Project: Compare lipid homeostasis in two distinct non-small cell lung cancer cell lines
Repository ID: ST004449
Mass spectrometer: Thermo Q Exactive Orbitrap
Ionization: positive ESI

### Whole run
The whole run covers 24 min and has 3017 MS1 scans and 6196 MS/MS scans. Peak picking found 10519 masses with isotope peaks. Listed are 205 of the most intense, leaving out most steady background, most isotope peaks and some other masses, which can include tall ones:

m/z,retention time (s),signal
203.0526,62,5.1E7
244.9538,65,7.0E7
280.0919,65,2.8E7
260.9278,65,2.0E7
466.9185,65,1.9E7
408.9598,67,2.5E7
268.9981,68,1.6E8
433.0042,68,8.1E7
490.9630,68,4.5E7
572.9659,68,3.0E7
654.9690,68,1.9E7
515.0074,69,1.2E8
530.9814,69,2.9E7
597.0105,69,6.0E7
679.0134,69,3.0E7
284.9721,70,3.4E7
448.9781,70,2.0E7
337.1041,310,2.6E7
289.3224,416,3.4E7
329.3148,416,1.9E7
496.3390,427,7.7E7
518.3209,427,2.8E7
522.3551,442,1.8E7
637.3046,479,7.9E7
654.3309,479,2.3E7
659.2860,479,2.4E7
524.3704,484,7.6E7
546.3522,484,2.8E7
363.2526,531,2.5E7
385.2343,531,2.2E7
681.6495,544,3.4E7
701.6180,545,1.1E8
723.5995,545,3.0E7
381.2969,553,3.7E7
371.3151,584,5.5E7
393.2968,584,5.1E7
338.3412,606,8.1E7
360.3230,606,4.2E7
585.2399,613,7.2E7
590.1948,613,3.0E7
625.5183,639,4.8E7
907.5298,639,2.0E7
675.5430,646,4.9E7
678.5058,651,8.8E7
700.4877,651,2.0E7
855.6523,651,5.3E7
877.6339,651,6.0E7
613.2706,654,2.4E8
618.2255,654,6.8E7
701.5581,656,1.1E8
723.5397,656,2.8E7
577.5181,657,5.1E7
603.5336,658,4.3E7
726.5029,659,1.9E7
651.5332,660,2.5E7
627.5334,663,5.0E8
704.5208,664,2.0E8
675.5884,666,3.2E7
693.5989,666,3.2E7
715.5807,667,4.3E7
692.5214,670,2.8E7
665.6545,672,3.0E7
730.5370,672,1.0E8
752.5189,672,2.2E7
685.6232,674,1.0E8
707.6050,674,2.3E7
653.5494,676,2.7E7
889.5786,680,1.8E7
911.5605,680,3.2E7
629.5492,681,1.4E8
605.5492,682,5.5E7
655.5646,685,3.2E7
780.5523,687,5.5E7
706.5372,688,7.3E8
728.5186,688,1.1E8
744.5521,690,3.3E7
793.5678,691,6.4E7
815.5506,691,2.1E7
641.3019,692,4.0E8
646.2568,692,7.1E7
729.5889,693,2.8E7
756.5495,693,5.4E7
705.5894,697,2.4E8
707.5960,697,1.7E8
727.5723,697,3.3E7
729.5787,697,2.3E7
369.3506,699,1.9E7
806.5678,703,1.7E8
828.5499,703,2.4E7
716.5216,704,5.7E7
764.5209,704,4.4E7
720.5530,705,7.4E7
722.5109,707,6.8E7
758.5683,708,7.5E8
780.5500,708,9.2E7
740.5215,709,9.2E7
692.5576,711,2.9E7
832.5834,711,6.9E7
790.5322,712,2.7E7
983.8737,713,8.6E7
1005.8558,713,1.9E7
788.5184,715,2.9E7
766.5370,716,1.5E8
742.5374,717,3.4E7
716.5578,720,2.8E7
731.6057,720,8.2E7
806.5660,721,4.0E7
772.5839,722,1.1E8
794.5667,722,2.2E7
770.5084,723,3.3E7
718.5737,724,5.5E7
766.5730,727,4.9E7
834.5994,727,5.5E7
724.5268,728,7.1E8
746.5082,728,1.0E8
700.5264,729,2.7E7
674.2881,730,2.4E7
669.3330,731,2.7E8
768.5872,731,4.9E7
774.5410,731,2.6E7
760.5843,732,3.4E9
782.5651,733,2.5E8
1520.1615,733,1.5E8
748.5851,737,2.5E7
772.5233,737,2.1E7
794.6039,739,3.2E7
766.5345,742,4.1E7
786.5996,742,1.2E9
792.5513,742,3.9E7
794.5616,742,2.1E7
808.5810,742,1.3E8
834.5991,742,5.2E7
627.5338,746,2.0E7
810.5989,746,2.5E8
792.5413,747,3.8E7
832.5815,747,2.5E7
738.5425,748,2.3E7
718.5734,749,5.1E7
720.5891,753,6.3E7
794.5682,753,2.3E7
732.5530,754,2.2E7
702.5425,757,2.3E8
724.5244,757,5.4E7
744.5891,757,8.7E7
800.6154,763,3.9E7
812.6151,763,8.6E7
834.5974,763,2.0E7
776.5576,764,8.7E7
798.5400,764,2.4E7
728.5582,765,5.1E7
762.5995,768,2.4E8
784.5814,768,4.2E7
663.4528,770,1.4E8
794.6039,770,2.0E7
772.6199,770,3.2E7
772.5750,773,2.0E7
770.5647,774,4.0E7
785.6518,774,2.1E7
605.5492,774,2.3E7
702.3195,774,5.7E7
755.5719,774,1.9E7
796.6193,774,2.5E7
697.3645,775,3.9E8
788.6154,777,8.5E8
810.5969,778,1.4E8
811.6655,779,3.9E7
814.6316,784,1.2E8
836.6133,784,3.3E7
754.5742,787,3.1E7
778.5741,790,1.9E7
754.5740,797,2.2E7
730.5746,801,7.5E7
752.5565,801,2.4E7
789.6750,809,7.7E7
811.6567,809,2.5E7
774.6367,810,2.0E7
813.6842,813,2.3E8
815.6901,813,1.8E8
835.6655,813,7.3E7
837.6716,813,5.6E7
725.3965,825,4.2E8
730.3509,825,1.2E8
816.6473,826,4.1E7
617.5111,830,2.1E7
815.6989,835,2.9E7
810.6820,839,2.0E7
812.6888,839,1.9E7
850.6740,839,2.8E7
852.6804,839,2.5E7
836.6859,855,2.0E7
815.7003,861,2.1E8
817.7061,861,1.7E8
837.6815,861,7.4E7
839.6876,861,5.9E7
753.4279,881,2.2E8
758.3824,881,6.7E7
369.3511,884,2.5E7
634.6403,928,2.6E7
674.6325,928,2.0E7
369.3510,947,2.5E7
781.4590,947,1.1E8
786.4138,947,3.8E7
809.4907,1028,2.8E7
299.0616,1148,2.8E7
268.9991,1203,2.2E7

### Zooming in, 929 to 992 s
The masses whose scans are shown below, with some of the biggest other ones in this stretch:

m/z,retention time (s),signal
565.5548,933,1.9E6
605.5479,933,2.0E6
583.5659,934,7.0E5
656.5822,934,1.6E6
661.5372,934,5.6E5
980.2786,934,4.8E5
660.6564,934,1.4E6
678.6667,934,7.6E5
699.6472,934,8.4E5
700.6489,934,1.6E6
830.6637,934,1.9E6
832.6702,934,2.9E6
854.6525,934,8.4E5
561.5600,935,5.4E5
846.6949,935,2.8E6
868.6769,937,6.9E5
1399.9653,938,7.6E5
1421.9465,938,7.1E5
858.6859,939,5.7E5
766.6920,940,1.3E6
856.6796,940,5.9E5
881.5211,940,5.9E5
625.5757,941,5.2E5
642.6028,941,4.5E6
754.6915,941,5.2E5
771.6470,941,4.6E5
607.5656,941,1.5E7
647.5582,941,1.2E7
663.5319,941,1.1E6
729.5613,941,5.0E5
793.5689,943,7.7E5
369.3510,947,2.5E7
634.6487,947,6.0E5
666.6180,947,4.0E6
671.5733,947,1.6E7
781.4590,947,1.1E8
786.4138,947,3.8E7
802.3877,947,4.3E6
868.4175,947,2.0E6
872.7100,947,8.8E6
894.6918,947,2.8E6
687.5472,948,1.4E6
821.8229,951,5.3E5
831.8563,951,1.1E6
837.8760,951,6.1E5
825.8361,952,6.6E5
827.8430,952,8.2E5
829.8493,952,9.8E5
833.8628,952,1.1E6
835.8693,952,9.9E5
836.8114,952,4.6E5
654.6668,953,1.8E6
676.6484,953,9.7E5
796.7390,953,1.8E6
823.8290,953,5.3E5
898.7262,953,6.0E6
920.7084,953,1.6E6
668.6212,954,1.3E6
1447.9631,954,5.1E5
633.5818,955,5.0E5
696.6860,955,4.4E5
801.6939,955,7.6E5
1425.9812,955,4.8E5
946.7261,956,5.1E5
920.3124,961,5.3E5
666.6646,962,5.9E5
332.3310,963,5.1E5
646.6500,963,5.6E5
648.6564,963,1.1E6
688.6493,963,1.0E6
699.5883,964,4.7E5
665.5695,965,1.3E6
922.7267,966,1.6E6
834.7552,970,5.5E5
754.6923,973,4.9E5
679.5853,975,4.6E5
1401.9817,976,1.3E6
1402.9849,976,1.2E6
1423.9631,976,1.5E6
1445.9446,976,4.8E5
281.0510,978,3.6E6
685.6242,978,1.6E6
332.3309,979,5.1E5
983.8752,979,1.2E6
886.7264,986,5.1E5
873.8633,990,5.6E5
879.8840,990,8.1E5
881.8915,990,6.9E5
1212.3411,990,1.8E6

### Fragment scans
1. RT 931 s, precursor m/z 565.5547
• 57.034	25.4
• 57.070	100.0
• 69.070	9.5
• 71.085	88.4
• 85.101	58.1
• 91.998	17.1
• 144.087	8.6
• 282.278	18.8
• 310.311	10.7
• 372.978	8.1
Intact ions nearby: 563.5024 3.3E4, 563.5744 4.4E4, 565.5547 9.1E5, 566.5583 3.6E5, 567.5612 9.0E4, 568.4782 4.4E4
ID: Ion formula C37H73O3+; adduct and structure open. This ion alone may not settle the call. Confidence 0.95.
Peak assignments: 57.034 C3H5O+; 57.070 C4H9+; 69.070 C5H9+; 71.085 C5H11+; 85.101 C6H13+

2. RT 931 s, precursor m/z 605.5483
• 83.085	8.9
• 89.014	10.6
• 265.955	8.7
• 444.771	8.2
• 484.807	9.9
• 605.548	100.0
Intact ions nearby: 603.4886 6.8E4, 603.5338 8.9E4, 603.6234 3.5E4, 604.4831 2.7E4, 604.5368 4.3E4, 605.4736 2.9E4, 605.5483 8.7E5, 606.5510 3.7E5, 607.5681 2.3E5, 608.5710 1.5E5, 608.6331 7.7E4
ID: Ion formula C37H74NaO4+; adduct and structure open. This ion alone may not settle the call.

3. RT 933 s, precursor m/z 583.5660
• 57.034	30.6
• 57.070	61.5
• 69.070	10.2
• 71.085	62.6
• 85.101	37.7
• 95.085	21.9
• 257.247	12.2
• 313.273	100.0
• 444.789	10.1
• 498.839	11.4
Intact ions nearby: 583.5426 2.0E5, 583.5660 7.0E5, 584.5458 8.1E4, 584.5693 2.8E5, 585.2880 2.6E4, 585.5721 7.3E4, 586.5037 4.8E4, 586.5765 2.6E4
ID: Ion formula C37H75O4+; adduct and structure open. Confidence 1.00. Class: Glycerolipids.
Peak assignments: 57.034 C3H5O+; 57.070 C4H9+; 69.070 C5H9+; 71.085 C5H11+; 85.101 C6H13+; 95.085 C7H11+; 257.247 C16H33O2+; 313.273 C19H37O3+

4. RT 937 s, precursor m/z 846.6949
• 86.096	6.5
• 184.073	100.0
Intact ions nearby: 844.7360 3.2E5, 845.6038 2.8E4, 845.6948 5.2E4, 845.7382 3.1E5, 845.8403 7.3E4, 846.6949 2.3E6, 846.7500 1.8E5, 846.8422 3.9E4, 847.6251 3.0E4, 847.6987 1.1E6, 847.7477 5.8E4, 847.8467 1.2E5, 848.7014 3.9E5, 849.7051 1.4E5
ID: PC 40:0, C48H96NO8P, [M+H]+; phosphatidylcholine by its class-specific fragments. Only the total of carbons and double bonds is known.
Peak assignments: 86.096 C5H12N+; 184.073 C5H15NO4P+

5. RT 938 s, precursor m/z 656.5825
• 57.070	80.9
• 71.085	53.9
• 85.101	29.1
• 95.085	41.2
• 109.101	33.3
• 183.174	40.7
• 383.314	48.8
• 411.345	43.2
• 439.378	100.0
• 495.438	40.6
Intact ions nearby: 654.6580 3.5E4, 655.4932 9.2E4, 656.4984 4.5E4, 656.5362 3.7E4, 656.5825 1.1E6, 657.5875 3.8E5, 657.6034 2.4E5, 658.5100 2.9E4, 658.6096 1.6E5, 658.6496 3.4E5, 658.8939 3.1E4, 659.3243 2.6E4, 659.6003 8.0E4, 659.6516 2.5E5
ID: triacylglycerol; TG 36:0; C39H74O6; [M+NH4]+.
Peak assignments: 57.070 C4H9+; 71.085 C5H11+; 85.101 C6H13+; 95.085 C7H11+; 109.101 C8H13+; 183.174 C12H23O+; 383.314 C23H43O4+; 411.345 C25H47O4+; 439.378 C27H51O4+; 495.438 C31H59O4+

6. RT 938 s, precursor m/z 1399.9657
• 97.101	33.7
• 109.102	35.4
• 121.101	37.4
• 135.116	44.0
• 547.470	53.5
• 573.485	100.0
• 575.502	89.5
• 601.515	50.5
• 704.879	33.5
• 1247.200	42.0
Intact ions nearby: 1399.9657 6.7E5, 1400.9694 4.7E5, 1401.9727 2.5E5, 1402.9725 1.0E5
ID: Tentative composition C77H141O17P2+. This scan alone may not settle the call. Some main peaks are unassigned, so the spectrum may be mixed.

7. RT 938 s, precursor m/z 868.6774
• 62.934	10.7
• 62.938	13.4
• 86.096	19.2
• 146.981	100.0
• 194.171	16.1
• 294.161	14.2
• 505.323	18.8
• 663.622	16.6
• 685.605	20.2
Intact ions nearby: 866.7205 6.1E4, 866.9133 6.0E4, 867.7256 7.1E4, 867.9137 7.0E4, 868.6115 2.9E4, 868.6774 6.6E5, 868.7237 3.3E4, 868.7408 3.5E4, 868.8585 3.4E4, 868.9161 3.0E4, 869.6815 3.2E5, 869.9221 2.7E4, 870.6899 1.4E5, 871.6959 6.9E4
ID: Elutes with scan 4, and together they fit one molecule, C48H96NO8P, as [M+H]+ there and [M+Na]+ here. [M+Na]+ of PC 40:0, C48H96NO8P. This ion alone may not settle the call. Confidence 0.92.
Peak assignments: 86.096 C5H12N+; 146.981 C2H5NaO4P+

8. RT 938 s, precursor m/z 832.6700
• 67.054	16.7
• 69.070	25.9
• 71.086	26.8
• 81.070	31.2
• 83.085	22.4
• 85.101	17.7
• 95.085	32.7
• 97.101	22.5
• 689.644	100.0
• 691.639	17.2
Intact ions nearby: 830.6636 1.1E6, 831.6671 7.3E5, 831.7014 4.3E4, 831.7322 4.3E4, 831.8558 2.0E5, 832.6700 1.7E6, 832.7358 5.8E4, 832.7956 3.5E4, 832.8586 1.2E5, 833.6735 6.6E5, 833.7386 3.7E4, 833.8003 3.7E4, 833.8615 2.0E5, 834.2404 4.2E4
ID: Fragments with one fitting formula: 97.101 C7H13+, 95.085 C7H11+, 85.101 C6H13+, 83.085 C6H11+, 81.070 C6H9+, 71.086 C5H11+, 69.070 C5H9+, 67.054 C5H7+. No confident formula. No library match.

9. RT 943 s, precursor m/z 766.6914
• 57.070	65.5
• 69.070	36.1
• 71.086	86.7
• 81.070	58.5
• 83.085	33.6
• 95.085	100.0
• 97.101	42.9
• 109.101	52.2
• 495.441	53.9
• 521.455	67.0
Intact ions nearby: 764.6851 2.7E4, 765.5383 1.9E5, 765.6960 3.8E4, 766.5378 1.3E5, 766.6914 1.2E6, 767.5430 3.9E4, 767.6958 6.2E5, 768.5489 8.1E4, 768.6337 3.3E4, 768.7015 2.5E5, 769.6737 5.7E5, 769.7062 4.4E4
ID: Lipid: TG 44:1 (C47H88O6, [M+NH4]+).
Peak assignments: 57.070 C4H9+; 69.070 C5H9+; 71.086 C5H11+; 81.070 C6H9+; 83.085 C6H11+; 95.085 C7H11+; 97.101 C7H13+; 109.101 C8H13+; 495.441 C31H59O4+; 521.455 C33H61O4+

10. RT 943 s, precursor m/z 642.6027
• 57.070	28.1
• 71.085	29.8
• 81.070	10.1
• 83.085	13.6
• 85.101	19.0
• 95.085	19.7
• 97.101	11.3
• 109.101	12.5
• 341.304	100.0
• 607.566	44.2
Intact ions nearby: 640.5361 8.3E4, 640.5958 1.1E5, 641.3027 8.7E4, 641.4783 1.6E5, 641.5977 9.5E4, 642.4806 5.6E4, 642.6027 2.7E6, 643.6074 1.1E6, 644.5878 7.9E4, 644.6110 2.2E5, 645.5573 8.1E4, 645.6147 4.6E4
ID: The fragments point to diacylglycerol: DG 18:0_18:0, C39H76O5, [M+NH4]+. Branching and the place of the chain on the backbone are not determined.
Peak assignments: 57.070 C4H9+; 71.085 C5H11+; 81.070 C6H9+; 83.085 C6H11+; 85.101 C6H13+; 95.085 C7H11+; 97.101 C7H13+; 109.101 C8H13+; 341.304 C21H41O3+; 607.566 C39H75O4+ (H2O + NH3 lost)

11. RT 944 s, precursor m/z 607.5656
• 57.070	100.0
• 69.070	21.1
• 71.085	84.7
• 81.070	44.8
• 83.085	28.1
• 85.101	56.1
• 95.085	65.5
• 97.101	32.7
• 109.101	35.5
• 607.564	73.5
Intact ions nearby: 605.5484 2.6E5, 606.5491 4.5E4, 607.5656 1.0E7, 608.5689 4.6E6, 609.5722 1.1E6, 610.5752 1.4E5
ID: Appears at about the same time as scan 10, and together they fit one molecule, C39H76O5, as [M+NH4]+ there and [M+H-H2O]+ here. So this ion is probably C39H75O4+.
Peak assignments: 57.070 C4H9+; 69.070 C5H9+; 71.085 C5H11+; 81.070 C6H9+; 83.085 C6H11+; 85.101 C6H13+; 95.085 C7H11+; 97.101 C7H13+; 109.101 C8H13+; 607.564 precursor

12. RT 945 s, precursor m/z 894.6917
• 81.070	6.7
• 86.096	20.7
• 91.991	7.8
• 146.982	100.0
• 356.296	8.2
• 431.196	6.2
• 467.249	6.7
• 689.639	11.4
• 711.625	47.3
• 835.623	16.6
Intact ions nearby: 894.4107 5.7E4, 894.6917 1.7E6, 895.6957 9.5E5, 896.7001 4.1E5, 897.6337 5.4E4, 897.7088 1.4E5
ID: [M+Na]+ of PC 42:1, C50H98NO8P. This ion alone may not settle the call. Confidence 0.93.
Peak assignments: 81.070 C6H9+; 86.096 C5H12N+; 146.982 C2H5NaO4P+; 689.639 C43H86NaO4+

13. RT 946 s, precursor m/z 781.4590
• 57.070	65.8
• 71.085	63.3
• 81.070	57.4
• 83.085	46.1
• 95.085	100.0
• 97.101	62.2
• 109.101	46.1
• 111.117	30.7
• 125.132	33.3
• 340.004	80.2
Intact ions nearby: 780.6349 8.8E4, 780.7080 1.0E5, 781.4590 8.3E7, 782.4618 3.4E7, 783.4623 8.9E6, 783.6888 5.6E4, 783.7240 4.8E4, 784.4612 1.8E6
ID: Fragments with one fitting formula: 125.132 C9H17+, 111.117 C8H15+, 109.101 C8H13+, 97.101 C7H13+, 95.085 C7H11+, 83.085 C6H11+, 81.070 C6H9+, 71.085 C5H11+, 57.070 C4H9+. No confident formula. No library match.

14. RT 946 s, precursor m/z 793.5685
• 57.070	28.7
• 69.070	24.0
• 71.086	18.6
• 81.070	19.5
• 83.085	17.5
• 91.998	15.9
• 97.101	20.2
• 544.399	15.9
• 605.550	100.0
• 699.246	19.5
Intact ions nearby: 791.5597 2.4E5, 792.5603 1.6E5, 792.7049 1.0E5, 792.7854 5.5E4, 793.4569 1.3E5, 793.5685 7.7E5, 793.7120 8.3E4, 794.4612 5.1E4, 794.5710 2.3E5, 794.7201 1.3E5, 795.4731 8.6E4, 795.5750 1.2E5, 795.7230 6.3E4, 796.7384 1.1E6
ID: Fragments with one fitting formula: 97.101 C7H13+, 83.085 C6H11+, 81.070 C6H9+, 71.086 C5H11+, 69.070 C5H9+, 57.070 C4H9+. No confident formula. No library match.

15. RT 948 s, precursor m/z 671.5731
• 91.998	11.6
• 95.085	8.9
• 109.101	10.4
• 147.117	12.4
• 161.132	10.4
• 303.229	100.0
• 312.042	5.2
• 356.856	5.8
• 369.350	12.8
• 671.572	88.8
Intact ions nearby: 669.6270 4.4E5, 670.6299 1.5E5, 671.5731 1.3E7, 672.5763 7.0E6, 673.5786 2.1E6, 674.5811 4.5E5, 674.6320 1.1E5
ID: Tentatively the lipid CE 18:2 (C45H76O2, [M+Na]+). Confidence 0.56.
Peak assignments: 95.085 C7H11+; 109.101 C8H13+; 147.117 C11H15+; 161.132 C12H17+; 303.229 C18H32NaO2+; 671.572 precursor

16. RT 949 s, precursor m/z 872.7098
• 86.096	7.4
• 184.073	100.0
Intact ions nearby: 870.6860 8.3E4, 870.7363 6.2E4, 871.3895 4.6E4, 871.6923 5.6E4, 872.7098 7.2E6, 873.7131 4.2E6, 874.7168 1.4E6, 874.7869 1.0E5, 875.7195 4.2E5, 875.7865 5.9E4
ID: Appears at about the same time as scan 12, and together they fit one molecule, C50H98NO8P, as [M+Na]+ there and [M+H]+ here. The ion is then C50H99NO8P+.
Peak assignments: 86.096 C5H12N+; 184.073 C5H15NO4P+

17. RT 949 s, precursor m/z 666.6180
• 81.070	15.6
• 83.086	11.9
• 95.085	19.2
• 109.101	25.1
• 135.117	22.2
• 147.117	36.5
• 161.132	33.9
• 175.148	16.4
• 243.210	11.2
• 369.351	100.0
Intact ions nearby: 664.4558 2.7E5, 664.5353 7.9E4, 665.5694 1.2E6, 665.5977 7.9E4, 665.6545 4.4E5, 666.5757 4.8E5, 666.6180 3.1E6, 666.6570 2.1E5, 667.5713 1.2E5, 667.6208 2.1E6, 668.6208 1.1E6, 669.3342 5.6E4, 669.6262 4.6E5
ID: Appears at about the same time as scan 15, and together they fit one molecule, C45H76O2, as [M+Na]+ there and [M+NH4]+ here. Lipid: CE 18:2 (C45H76O2, [M+NH4]+). The chain is known only by its carbons and double bonds.
Peak assignments: 81.070 C6H9+; 83.086 C6H11+; 95.085 C7H11+; 109.101 C8H13+; 135.117 C10H15+; 147.117 C11H15+; 161.132 C12H17+; 175.148 C13H19+; 243.210 C18H27+; 369.351 C27H45+

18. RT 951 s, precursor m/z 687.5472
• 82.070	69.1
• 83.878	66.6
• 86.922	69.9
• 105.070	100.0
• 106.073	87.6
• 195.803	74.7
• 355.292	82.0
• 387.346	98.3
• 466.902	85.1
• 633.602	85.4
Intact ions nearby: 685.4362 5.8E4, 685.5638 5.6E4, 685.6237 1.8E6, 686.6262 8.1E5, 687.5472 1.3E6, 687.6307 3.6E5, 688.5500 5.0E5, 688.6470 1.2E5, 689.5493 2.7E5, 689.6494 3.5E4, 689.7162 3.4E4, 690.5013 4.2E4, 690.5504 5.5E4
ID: Appears at about the same time as scan 17, and together they fit one molecule, C45H76O2, as [M+NH4]+ there and [M+K]+ here. So this ion is probably C45H76KO2+.

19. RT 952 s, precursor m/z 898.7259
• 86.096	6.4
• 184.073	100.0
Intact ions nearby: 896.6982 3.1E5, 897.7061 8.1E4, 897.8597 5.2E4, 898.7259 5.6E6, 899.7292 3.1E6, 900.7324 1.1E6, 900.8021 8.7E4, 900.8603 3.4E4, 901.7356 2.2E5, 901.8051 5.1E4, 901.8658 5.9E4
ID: C52H101NO8P+; most likely C52H100NO8P as [M+H]+. No structure assigned. Confidence 0.99. Class: Glycerophospholipids.
Peak assignments: 86.096 C5H12N+; 184.073 C5H15NO4P+

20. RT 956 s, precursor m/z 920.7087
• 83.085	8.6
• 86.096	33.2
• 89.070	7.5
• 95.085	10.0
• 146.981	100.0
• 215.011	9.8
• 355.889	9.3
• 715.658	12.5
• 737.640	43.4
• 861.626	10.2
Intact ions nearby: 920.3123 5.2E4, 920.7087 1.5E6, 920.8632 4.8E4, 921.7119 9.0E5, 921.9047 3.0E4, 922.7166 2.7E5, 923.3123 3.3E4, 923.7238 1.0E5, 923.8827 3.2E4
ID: Comes out with scan 19, and together they fit one molecule, C52H100NO8P, as [M+H]+ there and [M+Na]+ here. So this ion is probably C52H100NNaO8P+.
Peak assignments: 83.085 C6H11+; 86.096 C5H12N+; 95.085 C7H11+; 146.981 C2H5NaO4P+

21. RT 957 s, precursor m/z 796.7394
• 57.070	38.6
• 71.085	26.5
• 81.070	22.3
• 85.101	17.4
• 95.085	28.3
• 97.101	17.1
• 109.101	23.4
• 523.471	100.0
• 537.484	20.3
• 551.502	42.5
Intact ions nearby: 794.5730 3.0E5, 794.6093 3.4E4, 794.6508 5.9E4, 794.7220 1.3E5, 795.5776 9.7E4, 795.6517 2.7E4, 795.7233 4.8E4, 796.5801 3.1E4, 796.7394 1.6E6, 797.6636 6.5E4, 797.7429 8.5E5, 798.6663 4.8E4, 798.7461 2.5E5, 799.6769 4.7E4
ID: triacylglycerol; TG 46:0; C49H94O6; [M+NH4]+.
Peak assignments: 57.070 C4H9+; 71.085 C5H11+; 81.070 C6H9+; 85.101 C6H13+; 95.085 C7H11+; 97.101 C7H13+; 109.101 C8H13+; 523.471 C33H63O4+; 551.502 C35H67O4+

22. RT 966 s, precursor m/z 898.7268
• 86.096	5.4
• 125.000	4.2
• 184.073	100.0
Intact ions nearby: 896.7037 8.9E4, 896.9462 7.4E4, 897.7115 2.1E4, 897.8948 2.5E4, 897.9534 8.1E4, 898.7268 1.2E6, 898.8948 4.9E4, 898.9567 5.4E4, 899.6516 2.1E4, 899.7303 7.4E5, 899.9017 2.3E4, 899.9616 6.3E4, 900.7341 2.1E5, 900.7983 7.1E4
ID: PC 44:2, C52H100NO8P, [M+H]+; phosphatidylcholine by its class-specific fragments.
Peak assignments: 86.096 C5H12N+; 125.000 C2H6O4P+; 184.073 C5H15NO4P+

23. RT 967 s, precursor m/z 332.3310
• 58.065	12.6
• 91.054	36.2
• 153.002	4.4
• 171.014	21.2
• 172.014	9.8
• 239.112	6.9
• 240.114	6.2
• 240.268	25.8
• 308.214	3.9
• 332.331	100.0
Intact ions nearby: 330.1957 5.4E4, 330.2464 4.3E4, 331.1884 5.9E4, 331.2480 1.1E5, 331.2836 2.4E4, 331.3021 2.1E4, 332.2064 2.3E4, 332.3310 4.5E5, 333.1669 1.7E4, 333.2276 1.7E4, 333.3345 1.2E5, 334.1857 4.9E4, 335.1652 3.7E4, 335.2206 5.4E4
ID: Benzyl-dimethyl-tetradecylammonium, CCCCCCCCCCCCCC[N+](C)(C)Cc1ccccc1 or a close isomer (C23H42N, [M]+). Confidence 0.98. Class: Benzene and substituted derivatives.
Peak assignments: 58.065 C3H8N+; 91.054 C7H7+; 240.268 C16H34N+ (C7H8 lost); 332.331 precursor
Ranked candidates for C23H42N [M]+: Benzyl-dimethyl-tetradecylammonium, CCCCCCCCCCCCCC[N+](C)(C)Cc1ccccc1 (0.48); other (0.52)

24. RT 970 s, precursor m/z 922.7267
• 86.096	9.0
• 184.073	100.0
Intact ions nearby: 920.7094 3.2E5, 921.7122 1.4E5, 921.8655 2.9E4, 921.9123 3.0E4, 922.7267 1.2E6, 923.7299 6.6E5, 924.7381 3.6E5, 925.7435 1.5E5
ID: Level 3: PC 46:4 | C54H100NO8P | [M+H]+.
Peak assignments: 86.096 C5H12N+; 184.073 C5H15NO4P+

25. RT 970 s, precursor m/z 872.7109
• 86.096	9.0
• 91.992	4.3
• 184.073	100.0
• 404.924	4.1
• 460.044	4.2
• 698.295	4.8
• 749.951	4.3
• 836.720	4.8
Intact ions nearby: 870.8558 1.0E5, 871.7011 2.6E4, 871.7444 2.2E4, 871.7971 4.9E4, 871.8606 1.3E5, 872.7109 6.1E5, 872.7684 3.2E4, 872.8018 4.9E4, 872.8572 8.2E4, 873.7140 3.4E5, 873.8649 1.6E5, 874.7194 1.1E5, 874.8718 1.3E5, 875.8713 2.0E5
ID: This mass peaks at the same time as that of scan 12, and the two masses fit one molecule, C50H98NO8P, as [M+Na]+ there and [M+H]+ here. phosphatidylcholine; PC 42:1; C50H98NO8P; [M+H]+.
Peak assignments: 86.096 C5H12N+; 184.073 C5H15NO4P+

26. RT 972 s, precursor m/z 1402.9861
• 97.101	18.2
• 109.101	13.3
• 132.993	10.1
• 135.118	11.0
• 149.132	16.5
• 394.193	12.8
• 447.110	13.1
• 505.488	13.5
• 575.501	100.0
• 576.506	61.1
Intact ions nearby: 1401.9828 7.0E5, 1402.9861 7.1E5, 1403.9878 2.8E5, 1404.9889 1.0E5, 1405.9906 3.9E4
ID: Tentative composition C77H143O17P2+. The selected precursor is its M+1 isotope peak.

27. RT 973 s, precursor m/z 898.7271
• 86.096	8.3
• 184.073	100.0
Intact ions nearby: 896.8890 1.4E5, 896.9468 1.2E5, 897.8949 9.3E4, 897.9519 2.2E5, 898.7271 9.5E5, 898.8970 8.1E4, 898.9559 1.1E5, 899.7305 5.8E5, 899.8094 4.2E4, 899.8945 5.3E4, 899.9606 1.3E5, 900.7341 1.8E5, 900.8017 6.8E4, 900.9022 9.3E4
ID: Fragments are those of a phosphatidylcholine. Mass fits PC 44:2, C52H100NO8P, as [M+H]+.
Peak assignments: 86.096 C5H12N+; 184.073 C5H15NO4P+

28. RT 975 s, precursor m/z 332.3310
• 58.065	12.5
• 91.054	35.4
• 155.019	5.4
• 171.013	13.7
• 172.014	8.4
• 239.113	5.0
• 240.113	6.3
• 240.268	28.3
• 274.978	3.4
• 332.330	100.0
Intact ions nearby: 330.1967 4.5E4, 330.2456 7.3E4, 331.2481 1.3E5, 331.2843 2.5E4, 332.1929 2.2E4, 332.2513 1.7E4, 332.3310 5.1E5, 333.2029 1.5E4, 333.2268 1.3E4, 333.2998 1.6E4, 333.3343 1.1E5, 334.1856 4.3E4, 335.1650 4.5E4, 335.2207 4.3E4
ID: Benzyl-dimethyl-tetradecylammonium, CCCCCCCCCCCCCC[N+](C)(C)Cc1ccccc1 or a close isomer (C23H42N, [M]+). Confidence 0.98. Class: Benzene and substituted derivatives.
Peak assignments: 58.065 C3H8N+; 91.054 C7H7+; 240.268 C16H34N+ (C7H8 lost); 332.330 precursor
Ranked candidates for C23H42N [M]+: Benzyl-dimethyl-tetradecylammonium, CCCCCCCCCCCCCC[N+](C)(C)Cc1ccccc1 (0.48); other (0.52)

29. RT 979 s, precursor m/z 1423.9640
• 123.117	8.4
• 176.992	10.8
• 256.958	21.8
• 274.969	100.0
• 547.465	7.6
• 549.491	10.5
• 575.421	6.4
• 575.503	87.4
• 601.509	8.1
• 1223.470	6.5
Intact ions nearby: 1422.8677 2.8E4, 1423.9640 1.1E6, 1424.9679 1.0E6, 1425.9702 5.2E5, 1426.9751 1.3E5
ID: Tentative composition C77H142NaO17P2+. Confidence 0.72.
Peak assignments: 123.117 C9H15+; 176.992 C3H7NaO5P+; 256.958 C3H8NaO8P2+; 274.969 C3H10NaO9P2+

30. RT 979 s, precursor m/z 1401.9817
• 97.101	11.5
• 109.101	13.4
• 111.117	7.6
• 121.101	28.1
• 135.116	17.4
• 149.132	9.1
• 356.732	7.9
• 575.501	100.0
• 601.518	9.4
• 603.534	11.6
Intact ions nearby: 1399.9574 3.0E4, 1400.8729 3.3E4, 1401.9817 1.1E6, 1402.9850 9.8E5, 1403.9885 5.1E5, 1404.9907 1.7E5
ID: Appears at about the same time as scan 29, and the two masses fit one molecule, C77H142O17P2, as [M+Na]+ there and [M+H]+ here. The ion is then C77H143O17P2+.

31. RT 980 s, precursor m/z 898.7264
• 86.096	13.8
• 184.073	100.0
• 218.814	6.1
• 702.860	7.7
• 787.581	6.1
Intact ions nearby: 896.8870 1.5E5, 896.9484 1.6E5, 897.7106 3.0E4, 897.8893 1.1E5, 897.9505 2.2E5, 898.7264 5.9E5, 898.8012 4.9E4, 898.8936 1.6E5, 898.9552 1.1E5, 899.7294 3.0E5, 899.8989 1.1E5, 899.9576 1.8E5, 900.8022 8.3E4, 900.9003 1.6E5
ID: PC 44:2, C52H100NO8P, [M+H]+; phosphatidylcholine by its class-specific fragments.
Peak assignments: 86.096 C5H12N+; 184.073 C5H15NO4P+

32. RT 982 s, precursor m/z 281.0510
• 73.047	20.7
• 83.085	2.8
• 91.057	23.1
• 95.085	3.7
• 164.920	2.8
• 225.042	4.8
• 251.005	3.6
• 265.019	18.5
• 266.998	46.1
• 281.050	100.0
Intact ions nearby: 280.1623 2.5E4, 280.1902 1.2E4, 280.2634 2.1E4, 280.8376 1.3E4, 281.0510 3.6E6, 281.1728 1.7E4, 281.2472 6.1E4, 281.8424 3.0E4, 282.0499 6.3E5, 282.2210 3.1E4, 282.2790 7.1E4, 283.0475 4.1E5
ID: Likely siloxane background ion. Confidence 0.95.

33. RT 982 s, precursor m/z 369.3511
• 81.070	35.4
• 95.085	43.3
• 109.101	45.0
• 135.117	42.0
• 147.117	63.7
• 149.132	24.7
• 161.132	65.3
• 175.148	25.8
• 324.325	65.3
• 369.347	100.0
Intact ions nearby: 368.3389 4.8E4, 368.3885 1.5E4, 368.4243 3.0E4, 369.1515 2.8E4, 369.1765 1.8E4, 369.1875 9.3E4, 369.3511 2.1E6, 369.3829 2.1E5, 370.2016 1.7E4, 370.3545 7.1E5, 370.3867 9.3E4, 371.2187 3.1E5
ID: This mass peaks at the same time as that of scan 15, whose fragments include this mass, so it may be a piece broken off in the ion source. Going by this scan only: Fragments with one fitting formula: 161.132 C12H17+, 149.132 C11H17+, 147.117 C11H15+, 135.117 C10H15+, 109.101 C8H13+, 95.085 C7H11+, 81.070 C6H9+. No confident formula. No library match.

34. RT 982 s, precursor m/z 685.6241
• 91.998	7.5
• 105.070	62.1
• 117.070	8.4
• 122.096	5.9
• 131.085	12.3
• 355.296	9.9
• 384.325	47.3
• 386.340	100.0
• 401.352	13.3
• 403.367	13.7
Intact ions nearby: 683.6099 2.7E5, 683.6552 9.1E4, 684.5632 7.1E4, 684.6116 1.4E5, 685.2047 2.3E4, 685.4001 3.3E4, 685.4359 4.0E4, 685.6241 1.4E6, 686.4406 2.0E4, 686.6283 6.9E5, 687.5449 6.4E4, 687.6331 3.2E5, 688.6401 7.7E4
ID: Tentative composition C44H81N2O3+. Confidence 0.67.
Peak assignments: 105.070 C8H9+; 117.070 C9H9+; 122.096 C8H12N+; 131.085 C10H11+; 384.325 C26H42NO+; 386.340 C26H44NO+; 401.352 C26H45N2O+; 403.367 C26H47N2O+
Ranked candidates for C44H80N2O3 [M+H]+: CCCCCCCCCCCCCCCCCC(=O)NCc1cccc(CNC(=O)CCCCCCCCCCC(O)CCCCCC)c1 (0.15); CCCCCCCCCCCCCCCCCC(=O)NCc1ccc(CNC(=O)CCCCCCCCCCC(O)CCCCCC)cc1 (in silico) (0.04); other (0.81)

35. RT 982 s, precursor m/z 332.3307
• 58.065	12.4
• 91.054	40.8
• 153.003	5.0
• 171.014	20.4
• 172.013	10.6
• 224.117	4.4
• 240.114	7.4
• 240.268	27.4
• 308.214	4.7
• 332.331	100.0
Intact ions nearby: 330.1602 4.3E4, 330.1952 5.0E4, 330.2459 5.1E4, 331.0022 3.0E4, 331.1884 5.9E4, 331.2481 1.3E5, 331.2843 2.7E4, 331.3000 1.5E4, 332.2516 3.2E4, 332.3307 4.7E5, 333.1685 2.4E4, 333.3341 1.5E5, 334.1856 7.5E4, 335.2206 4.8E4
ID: Benzyl-dimethyl-tetradecylammonium, CCCCCCCCCCCCCC[N+](C)(C)Cc1ccccc1 or a close isomer (C23H42N, [M]+). Confidence 0.98. Class: Benzene and substituted derivatives.
Peak assignments: 58.065 C3H8N+; 91.054 C7H7+; 240.268 C16H34N+ (C7H8 lost); 332.331 precursor
Ranked candidates for C23H42N [M]+: Benzyl-dimethyl-tetradecylammonium, CCCCCCCCCCCCCC[N+](C)(C)Cc1ccccc1 (0.48); other (0.52)

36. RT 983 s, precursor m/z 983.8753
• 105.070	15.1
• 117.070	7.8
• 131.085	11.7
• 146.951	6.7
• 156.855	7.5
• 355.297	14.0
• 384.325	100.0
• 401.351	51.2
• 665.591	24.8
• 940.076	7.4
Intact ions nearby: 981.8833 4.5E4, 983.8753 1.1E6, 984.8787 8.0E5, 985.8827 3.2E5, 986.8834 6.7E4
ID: Fragments with one fitting formula: 131.085 C10H11+, 117.070 C9H9+, 105.070 C8H9+. No confident formula. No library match.

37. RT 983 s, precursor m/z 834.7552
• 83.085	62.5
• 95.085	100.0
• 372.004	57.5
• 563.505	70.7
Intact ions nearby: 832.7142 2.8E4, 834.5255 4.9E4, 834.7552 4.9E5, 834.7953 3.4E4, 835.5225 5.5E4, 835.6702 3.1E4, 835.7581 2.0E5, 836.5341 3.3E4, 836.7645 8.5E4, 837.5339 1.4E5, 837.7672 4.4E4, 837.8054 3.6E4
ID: Tentative composition C52H100NO6+.
Peak assignments: 83.085 C6H11+; 95.085 C7H11+

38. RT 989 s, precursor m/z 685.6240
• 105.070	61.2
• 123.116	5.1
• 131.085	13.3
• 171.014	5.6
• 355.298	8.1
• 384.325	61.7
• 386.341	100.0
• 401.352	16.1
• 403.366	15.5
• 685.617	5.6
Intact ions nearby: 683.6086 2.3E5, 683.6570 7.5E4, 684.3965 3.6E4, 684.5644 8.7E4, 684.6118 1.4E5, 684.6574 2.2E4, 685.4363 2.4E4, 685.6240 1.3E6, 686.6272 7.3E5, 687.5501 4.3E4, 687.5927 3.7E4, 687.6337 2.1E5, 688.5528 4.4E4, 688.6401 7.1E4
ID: Tentative composition C44H81N2O3+. Confidence 0.67.
Peak assignments: 105.070 C8H9+; 123.116 C9H15+; 131.085 C10H11+; 355.298 C25H39O+; 384.325 C26H42NO+; 386.341 C26H44NO+; 401.352 C26H45N2O+; 685.617 precursor
Ranked candidates for C44H80N2O3 [M+H]+: CCCCCCCCCCCCCCCCCC(=O)NCc1cccc(CNC(=O)CCCCCCCCCCC(O)CCCCCC)c1 (0.15); CCCCCCCCCCCCCCCCCC(=O)NCc1ccc(CNC(=O)CCCCCCCCCCC(O)CCCCCC)cc1 (in silico) (0.04); other (0.81)

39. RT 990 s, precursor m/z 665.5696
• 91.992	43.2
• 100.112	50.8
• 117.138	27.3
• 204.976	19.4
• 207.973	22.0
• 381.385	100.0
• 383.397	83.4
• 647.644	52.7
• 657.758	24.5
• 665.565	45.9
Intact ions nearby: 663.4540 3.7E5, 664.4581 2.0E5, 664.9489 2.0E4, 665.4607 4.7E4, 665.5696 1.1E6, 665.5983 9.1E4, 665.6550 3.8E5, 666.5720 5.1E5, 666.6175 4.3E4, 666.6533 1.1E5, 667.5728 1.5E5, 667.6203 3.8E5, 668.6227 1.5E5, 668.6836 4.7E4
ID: Fragments with one fitting formula: 117.138 C6H17N2+, 100.112 C6H14N+. No confident formula. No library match.

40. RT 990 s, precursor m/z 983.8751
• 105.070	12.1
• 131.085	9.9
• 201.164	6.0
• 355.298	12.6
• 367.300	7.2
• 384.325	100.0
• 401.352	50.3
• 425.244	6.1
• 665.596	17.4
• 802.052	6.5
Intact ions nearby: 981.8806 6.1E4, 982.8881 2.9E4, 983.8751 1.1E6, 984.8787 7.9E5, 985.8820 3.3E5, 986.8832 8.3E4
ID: Fragments with one fitting formula: 131.085 C10H11+, 105.070 C8H9+. No confident formula. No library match.

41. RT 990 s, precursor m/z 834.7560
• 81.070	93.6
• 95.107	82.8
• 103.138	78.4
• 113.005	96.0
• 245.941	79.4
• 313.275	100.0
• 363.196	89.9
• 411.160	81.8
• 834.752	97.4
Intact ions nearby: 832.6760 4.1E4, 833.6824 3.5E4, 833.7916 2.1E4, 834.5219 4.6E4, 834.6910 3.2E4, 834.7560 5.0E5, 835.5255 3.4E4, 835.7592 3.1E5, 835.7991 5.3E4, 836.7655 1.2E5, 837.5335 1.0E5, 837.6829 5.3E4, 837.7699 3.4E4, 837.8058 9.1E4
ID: Tentative composition C52H100NO6+. This scan alone may not settle the call.

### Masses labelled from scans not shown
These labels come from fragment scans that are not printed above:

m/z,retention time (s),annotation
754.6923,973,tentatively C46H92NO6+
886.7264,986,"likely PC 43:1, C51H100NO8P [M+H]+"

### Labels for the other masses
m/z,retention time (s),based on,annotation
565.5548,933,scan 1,probably C37H73O3+
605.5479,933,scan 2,probably C37H74NaO4+
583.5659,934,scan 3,C37H75O4+
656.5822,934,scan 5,"TG 36:0, C39H74O6 [M+NH4]+"
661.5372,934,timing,probably [M+Na]+ of the molecule that gives 656.5822 (TG 36:0)
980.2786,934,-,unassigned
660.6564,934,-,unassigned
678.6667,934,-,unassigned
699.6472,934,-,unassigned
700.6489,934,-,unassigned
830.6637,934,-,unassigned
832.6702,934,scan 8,unassigned
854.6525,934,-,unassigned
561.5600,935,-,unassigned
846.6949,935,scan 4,"PC 40:0, C48H96NO8P [M+H]+"
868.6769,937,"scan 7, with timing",probably [M+Na]+ of the molecule that gives 846.6949 (PC 40:0)
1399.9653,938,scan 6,tentatively C77H141O17P2+ (the spectrum may be mixed)
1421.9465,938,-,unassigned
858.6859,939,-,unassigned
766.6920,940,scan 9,"TG 44:1, C47H88O6 [M+NH4]+"
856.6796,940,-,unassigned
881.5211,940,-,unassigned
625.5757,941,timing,probably [M+H]+ of the molecule that gives 642.6028 (DG 18:0_18:0)
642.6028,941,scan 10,"DG 18:0_18:0, C39H76O5 [M+NH4]+"
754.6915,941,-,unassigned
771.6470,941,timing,probably [M+Na]+ of the molecule that gives 766.6920 (TG 44:1)
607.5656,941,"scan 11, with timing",probably [M+H-H2O]+ of the molecule that gives 642.6028 (DG 18:0_18:0)
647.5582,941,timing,probably [M+Na]+ of the molecule that gives 642.6028 (DG 18:0_18:0)
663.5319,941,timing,probably [M+K]+ of the molecule that gives 642.6028 (DG 18:0_18:0)
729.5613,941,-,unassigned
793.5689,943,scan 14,unassigned
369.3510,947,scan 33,unassigned
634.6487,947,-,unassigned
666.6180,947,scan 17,"CE 18:2, C45H76O2 [M+NH4]+"
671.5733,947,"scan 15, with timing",probably [M+Na]+ of the molecule that gives 666.6180 (CE 18:2)
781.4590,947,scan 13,unassigned
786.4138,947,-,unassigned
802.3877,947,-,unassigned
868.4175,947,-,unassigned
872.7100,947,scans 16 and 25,"PC 42:1, C50H98NO8P [M+H]+"
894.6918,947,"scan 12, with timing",probably [M+Na]+ of the molecule that gives 872.7100 (PC 42:1)
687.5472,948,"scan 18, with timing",probably [M+K]+ of the molecule that gives 666.6180 (CE 18:2)
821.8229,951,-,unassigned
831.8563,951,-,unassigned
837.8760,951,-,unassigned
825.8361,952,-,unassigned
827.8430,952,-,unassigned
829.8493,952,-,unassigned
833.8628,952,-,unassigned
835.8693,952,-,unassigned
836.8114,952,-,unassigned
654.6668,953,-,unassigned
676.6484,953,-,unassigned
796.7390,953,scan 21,"TG 46:0, C49H94O6 [M+NH4]+"
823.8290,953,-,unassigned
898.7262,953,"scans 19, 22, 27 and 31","PC 44:2, C52H100NO8P [M+H]+"
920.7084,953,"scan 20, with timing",probably [M+Na]+ of the molecule that gives 898.7262 (PC 44:2)
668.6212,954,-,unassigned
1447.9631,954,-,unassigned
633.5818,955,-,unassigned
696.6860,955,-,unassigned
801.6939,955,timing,probably [M+Na]+ of the molecule that gives 796.7390 (TG 46:0)
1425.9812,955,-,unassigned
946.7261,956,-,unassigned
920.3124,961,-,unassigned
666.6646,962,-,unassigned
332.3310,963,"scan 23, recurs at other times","Benzyl-dimethyl-tetradecylammonium or an isomer, C23H42N [M]+, usually a lab contaminant (perhaps background, or a peak's tail)"
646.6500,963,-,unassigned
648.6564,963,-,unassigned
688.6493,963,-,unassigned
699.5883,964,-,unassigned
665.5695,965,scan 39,unassigned
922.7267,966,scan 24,"PC 46:4, C54H100NO8P [M+H]+"
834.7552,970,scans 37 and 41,tentatively C52H100NO6+
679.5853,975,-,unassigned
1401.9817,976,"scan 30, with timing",probably [M+H]+ of the molecule that gives 1423.9631 (tentatively C77H142O17P2)
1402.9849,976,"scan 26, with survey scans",probably an isotope peak of 1401.9817
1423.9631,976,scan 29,"tentatively C77H142NaO17P2+, which with 1401.9817 and 1445.9446 fits [M+Na]+ of C77H142O17P2"
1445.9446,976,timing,probably [M+2Na-H]+ of the molecule that gives 1423.9631 (tentatively C77H142O17P2)
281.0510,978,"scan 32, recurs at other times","probably a siloxane background ion (perhaps background, or a peak's tail)"
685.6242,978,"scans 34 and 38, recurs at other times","tentatively C44H81N2O3+ (perhaps background, or a peak's tail)"
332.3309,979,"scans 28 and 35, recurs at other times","Benzyl-dimethyl-tetradecylammonium or an isomer, C23H42N [M]+, usually a lab contaminant (perhaps background, or a peak's tail)"
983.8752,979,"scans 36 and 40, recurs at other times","unassigned (perhaps background, or a peak's tail)"
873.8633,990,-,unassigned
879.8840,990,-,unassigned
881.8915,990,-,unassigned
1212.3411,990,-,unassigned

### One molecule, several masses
- At 934 s, 2 masses probably come from one molecule, TG 36:0 (C39H74O6): 656.5822 [M+NH4]+ and 661.5372 [M+Na]+.
- At 935 s, 2 masses probably come from one molecule, PC 40:0 (C48H96NO8P): 846.6949 [M+H]+ and 868.6769 [M+Na]+.
- At 940 s, 2 masses probably come from one molecule, TG 44:1 (C47H88O6): 766.6920 [M+NH4]+ and 771.6470 [M+Na]+.
- At 941 s, 5 masses probably come from one molecule, DG 18:0_18:0 (C39H76O5): 642.6028 [M+NH4]+, 625.5757 [M+H]+, 647.5582 [M+Na]+, 663.5319 [M+K]+ and 607.5656 [M+H-H2O]+.
- At 947 s, 2 masses probably come from one molecule, PC 42:1 (C50H98NO8P): 872.7100 [M+H]+ and 894.6918 [M+Na]+.
- At 947 s, 3 masses probably come from one molecule, CE 18:2 (C45H76O2): 666.6180 [M+NH4]+, 671.5733 [M+Na]+ and 687.5472 [M+K]+.
- At 953 s, 2 masses probably come from one molecule, PC 44:2 (C52H100NO8P): 898.7262 [M+H]+ and 920.7084 [M+Na]+.
- At 953 s, 2 masses probably come from one molecule, TG 46:0 (C49H94O6): 796.7390 [M+NH4]+ and 801.6939 [M+Na]+.
- At 976 s, 3 masses probably come from one molecule, C77H142O17P2: 1423.9631 [M+Na]+, 1401.9817 [M+H]+ and 1445.9446 [M+2Na-H]+.